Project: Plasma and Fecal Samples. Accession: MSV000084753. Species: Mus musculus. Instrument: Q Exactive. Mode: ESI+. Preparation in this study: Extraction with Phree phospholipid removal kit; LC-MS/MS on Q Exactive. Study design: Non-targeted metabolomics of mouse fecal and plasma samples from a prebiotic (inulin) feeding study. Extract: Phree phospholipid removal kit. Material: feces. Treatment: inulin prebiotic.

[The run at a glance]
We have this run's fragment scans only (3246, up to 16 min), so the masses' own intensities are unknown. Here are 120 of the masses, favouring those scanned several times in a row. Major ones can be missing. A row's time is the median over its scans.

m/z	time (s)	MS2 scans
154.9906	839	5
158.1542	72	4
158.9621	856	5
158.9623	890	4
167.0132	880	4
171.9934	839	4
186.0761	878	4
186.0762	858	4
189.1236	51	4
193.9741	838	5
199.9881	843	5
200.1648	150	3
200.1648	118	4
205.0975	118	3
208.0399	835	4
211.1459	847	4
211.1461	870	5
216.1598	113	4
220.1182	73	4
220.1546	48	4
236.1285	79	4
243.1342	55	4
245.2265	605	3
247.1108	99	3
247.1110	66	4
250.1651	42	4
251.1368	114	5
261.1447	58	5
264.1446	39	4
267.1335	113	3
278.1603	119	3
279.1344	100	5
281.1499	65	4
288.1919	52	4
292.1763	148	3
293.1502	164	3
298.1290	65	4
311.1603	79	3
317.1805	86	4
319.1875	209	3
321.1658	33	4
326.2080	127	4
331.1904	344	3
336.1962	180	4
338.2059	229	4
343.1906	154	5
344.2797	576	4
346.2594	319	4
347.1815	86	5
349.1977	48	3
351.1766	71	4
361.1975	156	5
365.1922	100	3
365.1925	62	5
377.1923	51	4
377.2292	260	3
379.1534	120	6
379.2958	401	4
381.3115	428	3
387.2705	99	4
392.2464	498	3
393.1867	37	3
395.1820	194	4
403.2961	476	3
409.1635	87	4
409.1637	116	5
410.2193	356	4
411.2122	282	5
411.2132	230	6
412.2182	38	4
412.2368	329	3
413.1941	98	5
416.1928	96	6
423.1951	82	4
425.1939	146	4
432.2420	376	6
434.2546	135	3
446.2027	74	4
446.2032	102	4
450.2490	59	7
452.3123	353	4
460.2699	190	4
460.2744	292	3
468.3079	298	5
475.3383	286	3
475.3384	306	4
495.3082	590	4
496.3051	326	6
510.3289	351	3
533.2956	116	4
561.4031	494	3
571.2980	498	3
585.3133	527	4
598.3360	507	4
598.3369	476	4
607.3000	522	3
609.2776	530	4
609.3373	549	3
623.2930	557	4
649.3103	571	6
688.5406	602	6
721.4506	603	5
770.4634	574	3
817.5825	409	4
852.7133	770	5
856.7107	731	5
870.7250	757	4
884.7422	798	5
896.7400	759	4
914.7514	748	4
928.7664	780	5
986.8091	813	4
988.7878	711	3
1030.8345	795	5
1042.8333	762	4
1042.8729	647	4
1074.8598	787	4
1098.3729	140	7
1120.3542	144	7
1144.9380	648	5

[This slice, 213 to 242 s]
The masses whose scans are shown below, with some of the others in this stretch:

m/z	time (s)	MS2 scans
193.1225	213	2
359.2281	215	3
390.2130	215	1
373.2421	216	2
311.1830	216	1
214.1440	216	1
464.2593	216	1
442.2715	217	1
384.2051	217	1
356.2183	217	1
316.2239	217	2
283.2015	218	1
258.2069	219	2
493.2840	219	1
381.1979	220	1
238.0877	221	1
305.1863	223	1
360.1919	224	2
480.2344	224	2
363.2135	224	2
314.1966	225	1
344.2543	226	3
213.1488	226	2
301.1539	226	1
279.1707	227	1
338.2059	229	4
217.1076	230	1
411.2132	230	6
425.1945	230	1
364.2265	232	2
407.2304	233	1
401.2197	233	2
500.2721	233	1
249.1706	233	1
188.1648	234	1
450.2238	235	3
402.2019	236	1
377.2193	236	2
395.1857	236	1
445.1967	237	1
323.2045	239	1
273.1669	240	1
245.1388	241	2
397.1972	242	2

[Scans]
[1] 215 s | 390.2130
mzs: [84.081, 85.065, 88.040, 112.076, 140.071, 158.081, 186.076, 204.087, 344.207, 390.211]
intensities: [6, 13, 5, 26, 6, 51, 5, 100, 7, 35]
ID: Composition C18H32NO8+; not identified further.
Assigned peaks: 84.081 C5H10N+; 85.065 C5H9O+; 88.040 C3H6NO2+; 112.076 C6H10NO+; 140.071 C7H10NO2+; 158.081 C7H12NO3+; 186.076 C8H12NO4+; 204.087 C8H14NO5+; 344.207 C17H30NO6+ (loss of CH2O2); 390.211 C18H32NO8+ precursor

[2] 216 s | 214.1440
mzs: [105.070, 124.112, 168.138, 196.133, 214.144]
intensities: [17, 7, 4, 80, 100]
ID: Composition C11H20NO3+; not identified further.
Assigned peaks: 105.070 C8H9+; 124.112 C8H14N+ (loss of C3H6O3); 168.138 C10H18NO+ (loss of CH2O2); 196.133 C11H18NO2+ (loss of H2O); 214.144 C11H20NO3+ precursor

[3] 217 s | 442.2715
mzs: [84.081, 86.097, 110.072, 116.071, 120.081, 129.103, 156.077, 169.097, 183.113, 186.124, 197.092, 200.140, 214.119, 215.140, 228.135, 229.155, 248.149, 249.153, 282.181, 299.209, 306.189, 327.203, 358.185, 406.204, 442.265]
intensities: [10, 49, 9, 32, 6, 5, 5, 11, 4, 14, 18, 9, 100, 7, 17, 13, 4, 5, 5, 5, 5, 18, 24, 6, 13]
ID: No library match. Formula: undetermined. By mass alone: 169.097 C8H13N2O2+, 156.077 C6H10N3O2+, 129.103 C6H13N2O+, 120.081 C8H10N+, 116.071 C5H10NO2+, 86.097 C5H12N+, 84.081 C5H10N+. Possible markers: 86.097 (leucine or isoleucine immonium).

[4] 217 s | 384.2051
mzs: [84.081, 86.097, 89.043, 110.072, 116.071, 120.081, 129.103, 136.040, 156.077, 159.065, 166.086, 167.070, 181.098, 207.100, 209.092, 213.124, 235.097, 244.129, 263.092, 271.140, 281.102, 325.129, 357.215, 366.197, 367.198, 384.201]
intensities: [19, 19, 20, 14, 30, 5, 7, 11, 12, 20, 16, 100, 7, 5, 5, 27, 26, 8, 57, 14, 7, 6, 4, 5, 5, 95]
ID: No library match. Formula candidates: C18H31N3O4P+ 0.08. By mass alone: 156.077 C6H10N3O2+, 129.103 C6H13N2O+, 120.081 C8H10N+, 116.071 C5H10NO2+, 86.097 C5H12N+, 84.081 C5H10N+. Possible markers: 86.097 (leucine or isoleucine immonium), 84.081 (lysine or pipecolate immonium).

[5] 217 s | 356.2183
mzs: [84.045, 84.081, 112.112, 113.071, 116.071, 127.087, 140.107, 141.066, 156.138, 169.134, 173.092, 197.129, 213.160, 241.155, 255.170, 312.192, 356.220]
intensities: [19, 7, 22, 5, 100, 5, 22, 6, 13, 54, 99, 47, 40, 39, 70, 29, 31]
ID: Ion formula probably C17H30N3O5+.
Assigned peaks: 84.045 C4H6NO+; 84.081 C5H10N+; 112.112 C7H14N+; 113.071 C5H9N2O+; 116.071 C5H10NO2+; 127.087 C6H11N2O+; 140.107 C8H14NO+; 141.066 C6H9N2O2+; 156.138 C9H18NO+; 169.134 C9H17N2O+; 173.092 C7H13N2O3+; 197.129 C10H17N2O2+; 213.160 C11H21N2O2+; 241.155 C12H21N2O3+; 255.170 C13H23N2O3+; 312.192 C15H26N3O4+ (loss of C2H4O); 356.220 C17H30N3O5+ precursor

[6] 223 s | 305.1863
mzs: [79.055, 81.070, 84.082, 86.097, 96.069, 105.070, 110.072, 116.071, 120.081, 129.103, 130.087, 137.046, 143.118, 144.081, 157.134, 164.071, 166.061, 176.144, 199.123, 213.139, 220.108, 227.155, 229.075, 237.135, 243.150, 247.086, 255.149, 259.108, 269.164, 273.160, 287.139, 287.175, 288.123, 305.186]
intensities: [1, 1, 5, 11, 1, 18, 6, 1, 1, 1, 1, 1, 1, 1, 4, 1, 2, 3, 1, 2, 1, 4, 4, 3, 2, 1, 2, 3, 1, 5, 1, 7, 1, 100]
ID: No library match. Formula candidates: C17H25N2O3+ 0.88. The first would be C17H24N2O3 as [M+H]+. Assuming C17H25N2O3+: peaks explained: 287.175 C17H23N2O2+, 273.160 C16H21N2O2+, 255.149 C16H19N2O+, 243.150 C15H19N2O+, 227.155 C15H19N2+, 213.139 C14H17N2+, 199.123 C13H15N2+, 176.144 C12H18N+, 164.071 C9H10NO2+, 157.134 C8H17N2O+, 144.081 C10H10N+, 143.118 C7H15N2O+, 130.087 C6H12NO2+, 129.103 C6H13N2O+, 120.081 C8H10N+, 116.071 C5H10NO2+, 105.070 C8H9+, 86.097 C5H12N+, 84.082 C5H10N+, 81.070 C6H9+, 79.055 C6H7+. Losses from the precursor: H2O to 287.175, CH4O to 273.160, C5H7NO3 to 176.144.

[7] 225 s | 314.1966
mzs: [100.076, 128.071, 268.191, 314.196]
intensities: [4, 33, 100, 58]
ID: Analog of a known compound (CCC=CCCCNC(CCCC(=O)O)C(=O)O); mass difference +56.0262, +C3H4O. That gives C16H27NO5 ([M+H]+). The link is tentative.
Assigned peaks: 128.071 C6H10NO2+; 268.191 C15H26NO3+ (loss of CH2O2); 314.196 C16H28NO5+ precursor

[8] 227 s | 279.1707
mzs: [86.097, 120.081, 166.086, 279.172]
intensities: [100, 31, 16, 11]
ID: Composition C15H23N2O3+; not identified further.
Assigned peaks: 86.097 C5H12N+; 120.081 C8H10N+; 166.086 C9H12NO2+; 279.172 C15H23N2O3+ precursor

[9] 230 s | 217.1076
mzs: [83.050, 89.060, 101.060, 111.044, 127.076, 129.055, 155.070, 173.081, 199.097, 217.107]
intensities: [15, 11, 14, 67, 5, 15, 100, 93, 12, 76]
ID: Composition C10H17O5+; not identified further.
Assigned peaks: 83.050 C5H7O+; 89.060 C4H9O2+; 101.060 C5H9O2+; 111.044 C6H7O2+; 127.076 C7H11O2+ (loss of C3H6O3); 129.055 C6H9O3+ (loss of C4H8O2); 155.070 C8H11O3+ (loss of C2H6O2); 173.081 C8H13O4+ (loss of C2H4O); 199.097 C10H15O4+ (loss of H2O); 217.107 C10H17O5+ precursor

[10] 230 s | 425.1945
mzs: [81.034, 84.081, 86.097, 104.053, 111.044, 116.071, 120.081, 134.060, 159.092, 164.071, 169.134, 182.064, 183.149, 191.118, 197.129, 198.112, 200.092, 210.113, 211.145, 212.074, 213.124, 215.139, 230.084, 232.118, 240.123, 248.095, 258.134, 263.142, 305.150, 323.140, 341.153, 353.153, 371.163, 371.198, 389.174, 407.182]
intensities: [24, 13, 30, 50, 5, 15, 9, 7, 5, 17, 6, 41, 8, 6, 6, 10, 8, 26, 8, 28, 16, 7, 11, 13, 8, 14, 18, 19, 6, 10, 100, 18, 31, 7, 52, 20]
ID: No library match. Formula: undetermined. Losses from the precursor: 2 H2O to 389.174, 3 H2O to 371.163, C6H10O5 to 263.142. By mass alone: 159.092 C10H11N2+, 120.081 C8H10N+, 116.071 C5H10NO2+, 111.044 C6H7O2+, 86.097 C5H12N+, 84.081 C5H10N+, 81.034 C5H5O+. Possible markers: 86.097 (leucine or isoleucine immonium).

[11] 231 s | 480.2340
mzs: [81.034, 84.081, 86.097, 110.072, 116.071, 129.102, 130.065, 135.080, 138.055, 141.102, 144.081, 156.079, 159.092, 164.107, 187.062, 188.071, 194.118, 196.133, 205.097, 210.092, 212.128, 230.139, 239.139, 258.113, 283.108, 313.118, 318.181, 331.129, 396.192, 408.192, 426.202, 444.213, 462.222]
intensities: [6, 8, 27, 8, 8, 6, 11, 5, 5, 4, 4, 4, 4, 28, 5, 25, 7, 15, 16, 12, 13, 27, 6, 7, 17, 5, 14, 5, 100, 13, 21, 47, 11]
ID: Likely formula C23H33N3O8 ([M+H]+, ion C23H34N3O8+).
Possible structures for C23H33N3O8 [M+H]+ (probability): 0.12 CC(C)CC(NCC(=O)C(O)C(O)C(O)CO)C(=O)NC(Cc1c[nH]c2ccccc12)C(=O)O (in silico); 0.88 not listed
Assigned peaks: 81.034 C5H5O+; 84.081 C5H10N+; 86.097 C5H12N+; 110.072 C5H8N3+; 116.071 C5H10NO2+; 129.102 C6H13N2O+; 130.065 C9H8N+; 135.080 C9H11O+; 138.055 C7H8NO2+; 141.102 C7H13N2O+; 144.081 C10H10N+; 159.092 C10H11N2+; 164.107 C10H14NO+; 188.071 C11H10NO2+; 194.118 C11H16NO2+; 196.133 C11H18NO2+; 205.097 C11H13N2O2+; 210.092 C14H12NO+; 212.128 C11H18NO3+; 230.139 C11H20NO4+; 239.139 C12H19N2O3+; 258.113 C15H16NO3+; 318.181 C17H24N3O3+; 331.129 C17H19N2O5+; 396.192 C22H26N3O4+; 408.192 C23H26N3O4+; 426.202 C23H28N3O5+ (loss of 3 H2O); 444.213 C23H30N3O6+ (loss of 2 H2O); 462.222 C23H32N3O7+ (loss of H2O)

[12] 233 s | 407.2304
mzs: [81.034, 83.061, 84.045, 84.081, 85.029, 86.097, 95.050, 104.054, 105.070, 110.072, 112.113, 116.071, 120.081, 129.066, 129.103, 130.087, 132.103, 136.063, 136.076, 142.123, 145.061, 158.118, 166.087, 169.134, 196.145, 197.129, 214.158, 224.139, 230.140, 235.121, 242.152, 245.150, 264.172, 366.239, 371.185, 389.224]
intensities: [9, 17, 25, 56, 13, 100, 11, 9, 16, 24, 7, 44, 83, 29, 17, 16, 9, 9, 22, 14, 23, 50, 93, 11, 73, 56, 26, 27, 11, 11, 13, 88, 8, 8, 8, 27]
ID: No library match. Formula candidates: C20H31N4O5+ 0.11. By mass alone: 169.134 C9H17N2O+, 158.118 C8H16NO2+, 145.061 C5H9N2O3+, 142.123 C8H16NO+, 136.076 C8H10NO+, 132.103 C6H14NO2+, 130.087 C6H12NO2+, 129.103 C6H13N2O+, 129.066 C5H9N2O2+, 120.081 C8H10N+, 116.071 C5H10NO2+, 105.070 C8H9+, 95.050 C6H7O+, 86.097 C5H12N+, 84.081 C5H10N+, 84.045 C4H6NO+, 83.061 C4H7N2+, 81.034 C5H5O+. Possible markers: 136.076 (tyrosine immonium), 120.081 (phenylalanine immonium), 86.097 (leucine or isoleucine immonium).

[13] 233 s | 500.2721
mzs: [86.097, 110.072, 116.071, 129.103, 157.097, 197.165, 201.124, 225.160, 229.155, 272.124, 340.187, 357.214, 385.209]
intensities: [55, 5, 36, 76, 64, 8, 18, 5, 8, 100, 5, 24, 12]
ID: Likely formula C22H37N5O8 ([M+H]+, ion C22H38N5O8+).
Assigned peaks: 86.097 C5H12N+; 110.072 C5H8N3+; 116.071 C5H10NO2+; 129.103 C6H13N2O+; 157.097 C7H13N2O2+; 197.165 C11H21N2O+; 201.124 C9H17N2O3+; 225.160 C12H21N2O2+; 229.155 C11H21N2O3+; 272.124 C11H18N3O5+; 340.187 C16H26N3O5+; 357.214 C16H29N4O5+; 385.209 C17H29N4O6+

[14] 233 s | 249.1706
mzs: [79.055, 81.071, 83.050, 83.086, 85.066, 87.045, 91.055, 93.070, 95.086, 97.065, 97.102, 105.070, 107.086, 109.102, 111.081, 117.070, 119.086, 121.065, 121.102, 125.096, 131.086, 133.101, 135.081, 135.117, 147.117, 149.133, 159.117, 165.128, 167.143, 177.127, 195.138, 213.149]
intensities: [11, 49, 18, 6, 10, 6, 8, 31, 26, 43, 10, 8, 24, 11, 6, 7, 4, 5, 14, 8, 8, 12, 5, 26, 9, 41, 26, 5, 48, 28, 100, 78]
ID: Likely formula C12H24O5 ([M+H]+, ion C12H25O5+).
Possible structures for C12H24O5 [M+H]+ (probability): 0.09 O=C(O)CCCCCCCCC(O)C(O)CO (in silico); 0.03 O=C(O)CCCCCCCC(O)C(O)CCO (in silico); 0.88 not listed
Assigned peaks: 79.055 C6H7+; 81.071 C6H9+; 83.050 C5H7O+; 83.086 C6H11+; 85.066 C5H9O+; 87.045 C4H7O2+; 91.055 C7H7+; 93.070 C7H9+; 95.086 C7H11+; 97.065 C6H9O+; 97.102 C7H13+; 105.070 C8H9+; 107.086 C8H11+; 109.102 C8H13+; 111.081 C7H11O+; 117.070 C9H9+; 119.086 C9H11+; 121.065 C8H9O+; 121.102 C9H13+; 125.096 C8H13O+; 131.086 C10H11+; 133.101 C10H13+; 135.081 C9H11O+; 135.117 C10H15+; 147.117 C11H15+; 149.133 C11H17+; 159.117 C12H15+; 165.128 C11H17O+; 167.143 C11H19O+; 177.127 C12H17O+; 195.138 C12H19O2+ (loss of 3 H2O); 213.149 C12H21O3+ (loss of 2 H2O)

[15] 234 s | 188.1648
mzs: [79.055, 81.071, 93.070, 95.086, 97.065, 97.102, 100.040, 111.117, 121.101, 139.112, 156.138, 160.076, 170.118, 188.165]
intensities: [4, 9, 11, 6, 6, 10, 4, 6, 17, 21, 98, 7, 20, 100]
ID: Composition C10H22NO2+; not identified further.
Assigned peaks: 79.055 C6H7+; 81.071 C6H9+; 93.070 C7H9+; 95.086 C7H11+; 97.065 C6H9O+; 97.102 C7H13+ (loss of C3H9NO2); 111.117 C8H15+ (loss of C2H7NO2); 121.101 C9H13+; 139.112 C9H15O+; 156.138 C9H18NO+ (loss of CH4O); 188.165 C10H22NO2+ precursor

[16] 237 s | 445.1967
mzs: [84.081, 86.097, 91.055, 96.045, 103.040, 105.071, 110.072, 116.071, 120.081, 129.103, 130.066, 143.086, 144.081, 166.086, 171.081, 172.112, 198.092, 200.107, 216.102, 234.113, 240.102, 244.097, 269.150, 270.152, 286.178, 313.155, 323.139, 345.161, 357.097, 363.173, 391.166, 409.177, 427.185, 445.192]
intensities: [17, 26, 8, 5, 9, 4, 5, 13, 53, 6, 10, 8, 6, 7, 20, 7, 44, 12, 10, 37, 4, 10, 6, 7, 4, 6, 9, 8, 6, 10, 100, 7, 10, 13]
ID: Ion formula probably C23H29N2O7+.
Assigned peaks: 84.081 C5H10N+; 86.097 C5H12N+; 91.055 C7H7+; 96.045 C5H6NO+; 103.040 C4H7O3+; 105.071 C8H9+; 116.071 C5H10NO2+; 120.081 C8H10N+; 129.103 C6H13N2O+; 130.066 C9H8N+; 143.086 C11H11+; 144.081 C10H10N+; 166.086 C9H12NO2+; 171.081 C12H11O+; 172.112 C12H14N+; 198.092 C13H12NO+; 200.107 C13H14NO+; 216.102 C13H14NO2+; 234.113 C13H16NO3+; 240.102 C15H14NO2+; 244.097 C14H14NO3+; 269.150 C13H21N2O4+; 313.155 C18H21N2O3+; 323.139 C19H19N2O3+; 345.161 C22H21N2O2+; 357.097 C19H17O7+ (loss of C4H12N2); 391.166 C23H23N2O4+ (loss of 3 H2O); 409.177 C23H25N2O5+ (loss of 2 H2O); 427.185 C23H27N2O6+ (loss of H2O)

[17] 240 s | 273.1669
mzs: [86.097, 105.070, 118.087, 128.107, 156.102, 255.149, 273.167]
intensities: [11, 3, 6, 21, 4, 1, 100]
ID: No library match. Formula: undetermined. By mass alone: 128.107 C7H14NO+, 105.070 C8H9+.

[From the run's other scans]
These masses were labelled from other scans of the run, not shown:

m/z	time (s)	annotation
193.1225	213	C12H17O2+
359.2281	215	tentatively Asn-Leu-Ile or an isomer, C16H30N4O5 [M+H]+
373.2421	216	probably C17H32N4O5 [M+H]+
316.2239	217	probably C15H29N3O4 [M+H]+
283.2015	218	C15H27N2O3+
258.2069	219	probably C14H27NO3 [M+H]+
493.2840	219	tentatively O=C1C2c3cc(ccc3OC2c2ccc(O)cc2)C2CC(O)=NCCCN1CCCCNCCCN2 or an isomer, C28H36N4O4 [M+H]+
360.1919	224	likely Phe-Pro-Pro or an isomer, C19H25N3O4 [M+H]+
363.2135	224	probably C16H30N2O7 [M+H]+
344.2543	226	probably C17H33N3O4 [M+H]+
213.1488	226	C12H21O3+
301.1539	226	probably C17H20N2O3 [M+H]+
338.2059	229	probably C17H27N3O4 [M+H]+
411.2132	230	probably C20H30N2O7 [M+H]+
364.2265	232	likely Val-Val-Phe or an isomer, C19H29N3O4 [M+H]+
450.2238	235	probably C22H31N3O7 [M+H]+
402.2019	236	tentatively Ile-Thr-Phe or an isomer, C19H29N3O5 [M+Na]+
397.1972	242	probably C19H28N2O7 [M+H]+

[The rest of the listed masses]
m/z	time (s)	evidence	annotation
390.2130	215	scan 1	C18H32NO8+
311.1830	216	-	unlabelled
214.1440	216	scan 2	C11H20NO3+
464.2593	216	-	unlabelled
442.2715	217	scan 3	unlabelled
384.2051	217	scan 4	unlabelled
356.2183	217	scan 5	tentatively C17H30N3O5+
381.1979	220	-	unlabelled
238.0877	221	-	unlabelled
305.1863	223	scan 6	unlabelled
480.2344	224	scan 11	probably C23H33N3O8 [M+H]+
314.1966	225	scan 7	probably C16H27NO5 [M+H]+
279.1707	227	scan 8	C15H23N2O3+
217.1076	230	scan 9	C10H17O5+
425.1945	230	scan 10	unlabelled
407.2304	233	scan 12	unlabelled
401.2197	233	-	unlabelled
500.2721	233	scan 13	probably C22H37N5O8 [M+H]+
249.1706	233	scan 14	probably C12H24O5 [M+H]+
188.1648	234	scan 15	C10H22NO2+
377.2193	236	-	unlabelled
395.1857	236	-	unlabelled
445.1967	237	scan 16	tentatively C23H29N2O7+
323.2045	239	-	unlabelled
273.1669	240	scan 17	unlabelled
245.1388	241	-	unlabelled